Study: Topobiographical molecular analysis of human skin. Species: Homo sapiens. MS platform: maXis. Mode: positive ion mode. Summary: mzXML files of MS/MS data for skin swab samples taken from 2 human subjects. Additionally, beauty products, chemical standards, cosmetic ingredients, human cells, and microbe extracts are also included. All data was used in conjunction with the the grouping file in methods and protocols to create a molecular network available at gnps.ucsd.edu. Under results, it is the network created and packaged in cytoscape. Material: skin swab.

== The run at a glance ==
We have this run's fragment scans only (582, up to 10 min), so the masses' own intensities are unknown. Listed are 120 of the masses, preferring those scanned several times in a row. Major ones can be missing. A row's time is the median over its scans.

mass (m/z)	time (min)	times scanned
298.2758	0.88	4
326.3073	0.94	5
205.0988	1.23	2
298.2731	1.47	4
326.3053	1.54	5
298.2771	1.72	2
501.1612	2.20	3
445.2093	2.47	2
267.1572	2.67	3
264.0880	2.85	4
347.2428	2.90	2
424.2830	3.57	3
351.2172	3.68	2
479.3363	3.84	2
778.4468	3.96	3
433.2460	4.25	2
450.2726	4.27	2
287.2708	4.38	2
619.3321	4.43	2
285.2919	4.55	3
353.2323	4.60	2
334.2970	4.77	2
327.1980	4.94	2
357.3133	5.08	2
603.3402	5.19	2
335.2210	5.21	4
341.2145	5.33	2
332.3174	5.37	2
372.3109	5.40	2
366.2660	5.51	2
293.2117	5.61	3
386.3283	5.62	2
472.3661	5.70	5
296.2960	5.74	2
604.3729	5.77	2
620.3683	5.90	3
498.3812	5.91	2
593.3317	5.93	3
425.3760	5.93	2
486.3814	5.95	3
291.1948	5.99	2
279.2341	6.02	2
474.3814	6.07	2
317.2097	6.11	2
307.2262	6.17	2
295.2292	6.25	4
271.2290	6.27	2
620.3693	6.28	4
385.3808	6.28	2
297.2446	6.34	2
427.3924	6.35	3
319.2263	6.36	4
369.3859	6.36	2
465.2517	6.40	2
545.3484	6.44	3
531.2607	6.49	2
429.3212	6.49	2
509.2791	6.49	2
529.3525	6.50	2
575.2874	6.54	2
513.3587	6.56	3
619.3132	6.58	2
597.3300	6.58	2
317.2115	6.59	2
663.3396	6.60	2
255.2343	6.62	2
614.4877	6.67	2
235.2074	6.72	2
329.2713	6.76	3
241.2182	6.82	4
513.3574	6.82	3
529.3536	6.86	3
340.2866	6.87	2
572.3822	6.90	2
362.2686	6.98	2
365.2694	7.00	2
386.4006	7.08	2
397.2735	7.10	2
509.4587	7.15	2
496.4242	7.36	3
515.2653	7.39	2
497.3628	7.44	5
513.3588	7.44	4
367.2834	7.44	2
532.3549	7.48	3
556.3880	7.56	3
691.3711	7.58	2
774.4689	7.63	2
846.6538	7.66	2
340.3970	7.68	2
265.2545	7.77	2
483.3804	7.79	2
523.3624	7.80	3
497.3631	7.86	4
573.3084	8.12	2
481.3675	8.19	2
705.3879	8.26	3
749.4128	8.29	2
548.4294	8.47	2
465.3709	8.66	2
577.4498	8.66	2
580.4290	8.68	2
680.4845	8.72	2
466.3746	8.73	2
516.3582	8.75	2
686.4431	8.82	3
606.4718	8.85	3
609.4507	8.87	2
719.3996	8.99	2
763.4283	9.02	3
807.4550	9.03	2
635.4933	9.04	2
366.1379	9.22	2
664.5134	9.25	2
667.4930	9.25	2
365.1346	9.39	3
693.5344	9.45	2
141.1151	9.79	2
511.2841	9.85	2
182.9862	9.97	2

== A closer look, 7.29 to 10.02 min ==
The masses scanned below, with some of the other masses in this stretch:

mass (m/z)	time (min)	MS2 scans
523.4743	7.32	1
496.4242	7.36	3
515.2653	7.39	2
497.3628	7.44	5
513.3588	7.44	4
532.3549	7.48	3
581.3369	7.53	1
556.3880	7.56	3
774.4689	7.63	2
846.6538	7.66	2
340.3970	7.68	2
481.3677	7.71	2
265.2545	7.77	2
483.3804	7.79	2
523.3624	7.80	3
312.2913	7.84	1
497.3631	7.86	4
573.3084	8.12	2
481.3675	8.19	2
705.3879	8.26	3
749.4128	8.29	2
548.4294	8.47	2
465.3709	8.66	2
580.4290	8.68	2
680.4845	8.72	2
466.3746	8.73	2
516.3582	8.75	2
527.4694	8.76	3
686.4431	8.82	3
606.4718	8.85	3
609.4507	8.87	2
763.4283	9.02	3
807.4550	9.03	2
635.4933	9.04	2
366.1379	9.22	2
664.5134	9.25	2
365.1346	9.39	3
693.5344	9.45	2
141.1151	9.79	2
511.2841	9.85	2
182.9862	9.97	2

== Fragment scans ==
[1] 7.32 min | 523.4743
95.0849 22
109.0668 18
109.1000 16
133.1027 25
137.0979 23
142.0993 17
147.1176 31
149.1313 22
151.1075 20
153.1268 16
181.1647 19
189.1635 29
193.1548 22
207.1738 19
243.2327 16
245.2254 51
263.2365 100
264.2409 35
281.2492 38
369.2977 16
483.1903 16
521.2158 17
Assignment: Tentative composition C33H63O4+.
Peak assignments: 95.0849 C7H11+; 109.1000 C8H13+; 147.1176 C11H15+; 149.1313 C11H17+; 153.1268 C10H17O+; 189.1635 C14H21+; 207.1738 C14H23O+; 243.2327 C15H31O2+; 245.2254 C18H29+; 263.2365 C18H31O+; 281.2492 C18H33O2+; 369.2977 C22H41O4+

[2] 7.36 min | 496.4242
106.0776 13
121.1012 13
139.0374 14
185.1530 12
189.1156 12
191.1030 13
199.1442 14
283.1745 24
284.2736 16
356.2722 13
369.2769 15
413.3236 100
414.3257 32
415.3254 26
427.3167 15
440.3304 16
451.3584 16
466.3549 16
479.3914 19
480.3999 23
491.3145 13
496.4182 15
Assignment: Tentative composition C26H58NO7+. This scan alone may not settle the call. Much of the strong signal is not assigned to this ion.

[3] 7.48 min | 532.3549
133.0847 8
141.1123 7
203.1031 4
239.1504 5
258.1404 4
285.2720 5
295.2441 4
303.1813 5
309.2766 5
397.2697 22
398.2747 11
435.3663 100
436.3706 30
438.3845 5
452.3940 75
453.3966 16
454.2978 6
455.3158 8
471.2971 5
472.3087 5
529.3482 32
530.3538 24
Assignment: Tentative composition C24H54NO9S+. This scan alone may not settle the call.

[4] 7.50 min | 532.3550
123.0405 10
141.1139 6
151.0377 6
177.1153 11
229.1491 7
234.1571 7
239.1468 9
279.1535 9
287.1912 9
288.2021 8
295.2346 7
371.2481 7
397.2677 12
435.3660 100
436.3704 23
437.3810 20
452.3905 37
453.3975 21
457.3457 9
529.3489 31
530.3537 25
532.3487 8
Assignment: Tentative composition C24H54NO9S+. This scan alone may not settle the call.

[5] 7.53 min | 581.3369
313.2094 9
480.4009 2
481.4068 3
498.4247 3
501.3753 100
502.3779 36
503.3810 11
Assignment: Ion C26H54NaO10S+, likely [M+Na]+ of C26H54O10S; structure open. Likely class: Organic sulfuric acids and derivatives.
Candidates for C26H54O10S [M+Na]+, with the chance of each: 0.46 CCCCCCCCCCCCCCOCCOCCOCCOCCOCCOCCOS(=O)(=O)O; 0.54 none of these
Peak assignments: 501.3753 C26H54NaO7+

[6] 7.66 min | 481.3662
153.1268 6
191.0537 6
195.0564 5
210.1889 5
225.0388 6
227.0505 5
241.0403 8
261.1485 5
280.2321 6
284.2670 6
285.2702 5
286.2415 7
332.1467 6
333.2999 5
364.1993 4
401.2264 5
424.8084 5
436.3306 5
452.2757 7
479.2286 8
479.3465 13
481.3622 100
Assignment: Tentative composition C32H49O3+. This ion alone may not settle the call.

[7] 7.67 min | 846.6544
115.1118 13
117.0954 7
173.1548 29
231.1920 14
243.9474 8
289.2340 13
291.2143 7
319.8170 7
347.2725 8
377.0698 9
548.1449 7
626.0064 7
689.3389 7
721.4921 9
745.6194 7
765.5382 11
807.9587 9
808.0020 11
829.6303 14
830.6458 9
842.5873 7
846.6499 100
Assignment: Tentative composition C43H92NO14+. This scan alone may not settle the call.

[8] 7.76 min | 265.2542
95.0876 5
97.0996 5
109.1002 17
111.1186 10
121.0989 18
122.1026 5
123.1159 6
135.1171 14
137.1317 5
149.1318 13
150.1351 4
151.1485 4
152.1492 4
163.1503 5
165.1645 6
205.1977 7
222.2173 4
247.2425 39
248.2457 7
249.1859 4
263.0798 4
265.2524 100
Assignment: Ion formula C18H33O+; adduct and structure open.
Peak assignments: 97.0996 C7H13+; 109.1002 C8H13+; 121.0989 C9H13+; 123.1159 C9H15+; 135.1171 C10H15+; 137.1317 C10H17+; 149.1318 C11H17+; 151.1485 C11H19+; 165.1645 C12H21+; 247.2425 C18H31+; 265.2524 C18H33O+ precursor

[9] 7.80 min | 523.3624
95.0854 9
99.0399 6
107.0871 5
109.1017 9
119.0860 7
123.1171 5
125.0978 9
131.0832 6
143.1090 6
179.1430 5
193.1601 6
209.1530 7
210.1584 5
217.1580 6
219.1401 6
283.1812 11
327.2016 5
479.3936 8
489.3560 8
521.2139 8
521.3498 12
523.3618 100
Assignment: Ion formula C28H52NaO7+; adduct and structure open. This ion alone may not settle the call.

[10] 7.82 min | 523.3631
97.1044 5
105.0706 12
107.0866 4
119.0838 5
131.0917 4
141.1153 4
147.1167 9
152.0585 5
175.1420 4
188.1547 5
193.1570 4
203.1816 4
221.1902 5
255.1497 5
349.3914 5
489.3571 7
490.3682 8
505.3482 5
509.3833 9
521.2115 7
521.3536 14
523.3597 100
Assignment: Tentative composition C28H52NaO7+. This ion alone may not settle the call.

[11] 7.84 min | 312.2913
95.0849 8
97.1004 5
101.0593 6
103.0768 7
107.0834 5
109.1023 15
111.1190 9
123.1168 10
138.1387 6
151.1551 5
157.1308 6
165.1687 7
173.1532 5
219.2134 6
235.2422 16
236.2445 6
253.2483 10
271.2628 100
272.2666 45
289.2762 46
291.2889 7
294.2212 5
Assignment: Ion formula C19H38NO2+; adduct and structure open.
Peak assignments: 95.0849 C7H11+; 97.1004 C7H13+; 101.0593 C5H9O2+; 107.0834 C8H11+; 109.1023 C8H13+; 123.1168 C9H15+; 173.1532 C10H21O2+; 235.2422 C17H31+; 253.2483 C17H33O+; 271.2628 C17H35O2+

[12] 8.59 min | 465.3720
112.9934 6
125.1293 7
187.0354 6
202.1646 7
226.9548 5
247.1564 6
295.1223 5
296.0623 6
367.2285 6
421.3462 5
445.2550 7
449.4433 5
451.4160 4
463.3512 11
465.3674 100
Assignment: Tentative composition C30H50NaO2+. This ion alone may not settle the call.

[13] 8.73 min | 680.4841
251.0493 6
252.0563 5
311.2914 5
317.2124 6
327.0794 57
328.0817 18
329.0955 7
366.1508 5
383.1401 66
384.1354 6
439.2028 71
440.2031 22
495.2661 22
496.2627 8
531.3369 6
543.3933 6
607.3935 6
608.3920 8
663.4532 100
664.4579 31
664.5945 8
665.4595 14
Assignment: Likely Tris(2,4-di-tert-butylphenyl)phosphate, CC(C)(C)c1ccc(OP(=O)(Oc2ccc(C(C)(C)C)cc2C(C)(C)C)Oc2ccc(C(C)(C)C)cc2C(C)(C)C)c(C(C)(C)C)c1 (C42H63O4P, [M+NH4]+).
Candidates for C42H63O4P [M+NH4]+, with the chance of each: 0.81 Tris(2,4-di-tert-butylphenyl)phosphate, CC(C)(C)c1ccc(OP(=O)(Oc2ccc(C(C)(C)C)cc2C(C)(C)C)Oc2ccc(C(C)(C)C)cc2C(C)(C)C)c(C(C)(C)C)c1; 0.19 none of these
Peak assignments: 383.1401 C22H24O4P+; 384.1354 C21H23NO4P+; 439.2028 C26H32O4P+; 495.2661 C30H40O4P+; 496.2627 C29H39NO4P+; 607.3935 C38H56O4P+; 663.4532 C42H64O4P+

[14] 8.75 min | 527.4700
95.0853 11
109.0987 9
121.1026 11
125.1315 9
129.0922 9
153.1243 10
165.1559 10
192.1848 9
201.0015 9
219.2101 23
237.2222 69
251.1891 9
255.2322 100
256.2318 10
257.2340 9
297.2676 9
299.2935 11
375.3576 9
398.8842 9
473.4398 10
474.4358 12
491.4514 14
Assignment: Tentative composition C32H63O5+.
Peak assignments: 95.0853 C7H11+; 109.0987 C8H13+; 125.1315 C9H17+; 129.0922 C7H13O2+; 219.2101 C16H27+; 237.2222 C16H29O+; 255.2322 C16H31O2+; 299.2935 C19H39O2+

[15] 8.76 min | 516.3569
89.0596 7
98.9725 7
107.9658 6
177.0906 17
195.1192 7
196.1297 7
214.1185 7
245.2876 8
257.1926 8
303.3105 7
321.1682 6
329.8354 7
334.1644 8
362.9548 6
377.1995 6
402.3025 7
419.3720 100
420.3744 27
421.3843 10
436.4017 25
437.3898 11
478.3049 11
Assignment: [M+NH4]+ of C24H50O8S; a weak lead is CCCCCCCCCCCCCCCCOCCOCCOCCOCCOS(=O)(=O)O or something close to it. Likely class: Organic sulfuric acids and derivatives. This scan alone may not settle the call.
Peak assignments: 89.0596 C4H9O2+; 98.9725 H3O4S+; 177.0906 C11H13O2+; 195.1192 C12H19S+; 257.1926 C15H29OS+; 402.3025 C22H44NO3S+; 419.3720 C24H51O5+

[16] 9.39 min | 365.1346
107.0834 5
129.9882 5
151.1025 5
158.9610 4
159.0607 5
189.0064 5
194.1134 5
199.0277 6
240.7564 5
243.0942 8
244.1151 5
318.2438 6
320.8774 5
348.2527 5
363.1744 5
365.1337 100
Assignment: Tentative composition C20H22NaO5+. This scan alone may not settle the call.

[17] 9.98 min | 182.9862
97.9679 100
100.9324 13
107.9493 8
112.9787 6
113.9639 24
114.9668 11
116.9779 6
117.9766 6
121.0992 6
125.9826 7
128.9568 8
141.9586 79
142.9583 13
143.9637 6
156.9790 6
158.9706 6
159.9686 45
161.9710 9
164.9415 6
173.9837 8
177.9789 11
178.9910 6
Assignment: Likely inorganic or metal-containing ion.

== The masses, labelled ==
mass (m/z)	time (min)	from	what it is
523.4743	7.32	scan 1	tentatively C33H63O4+
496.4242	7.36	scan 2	tentatively C26H58NO7+ (the spectrum may be mixed)
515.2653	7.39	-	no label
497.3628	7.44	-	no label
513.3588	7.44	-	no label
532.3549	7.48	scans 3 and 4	tentatively C24H54NO9S+
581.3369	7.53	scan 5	probably C26H54O10S [M+Na]+
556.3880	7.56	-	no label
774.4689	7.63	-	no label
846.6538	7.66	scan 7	tentatively C43H92NO14+
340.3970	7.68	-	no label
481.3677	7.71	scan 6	tentatively C32H49O3+
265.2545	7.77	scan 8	C18H33O+
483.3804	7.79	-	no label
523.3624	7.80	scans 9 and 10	probably C28H52NaO7+
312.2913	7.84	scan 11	C19H38NO2+
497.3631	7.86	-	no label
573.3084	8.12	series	probably an ethoxylated polymer, in a series 44.026 Da apart in neutral mass
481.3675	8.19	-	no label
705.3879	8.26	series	probably an ethoxylated polymer, in a series 44.026 Da apart in neutral mass
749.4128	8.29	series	probably an ethoxylated polymer, in a series 44.026 Da apart in neutral mass
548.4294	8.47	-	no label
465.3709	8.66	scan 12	tentatively C30H50NaO2+
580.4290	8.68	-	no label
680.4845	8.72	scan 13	likely Tris(2,4-di-tert-butylphenyl)phosphate, C42H63O4P [M+NH4]+, usually a lab contaminant
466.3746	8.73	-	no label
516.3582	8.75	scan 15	tentatively CCCCCCCCCCCCCCCCOCCOCCOCCOCCOS(=O)(=O)O or an isomer, C24H50O8S [M+NH4]+, usually a lab contaminant
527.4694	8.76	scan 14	tentatively C32H63O5+
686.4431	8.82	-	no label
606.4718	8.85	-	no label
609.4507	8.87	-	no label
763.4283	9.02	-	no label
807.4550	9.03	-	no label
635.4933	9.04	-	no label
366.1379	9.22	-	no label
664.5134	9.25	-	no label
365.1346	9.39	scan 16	tentatively C20H22NaO5+
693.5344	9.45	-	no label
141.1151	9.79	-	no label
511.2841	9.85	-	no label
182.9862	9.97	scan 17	probably an inorganic or metal-containing ion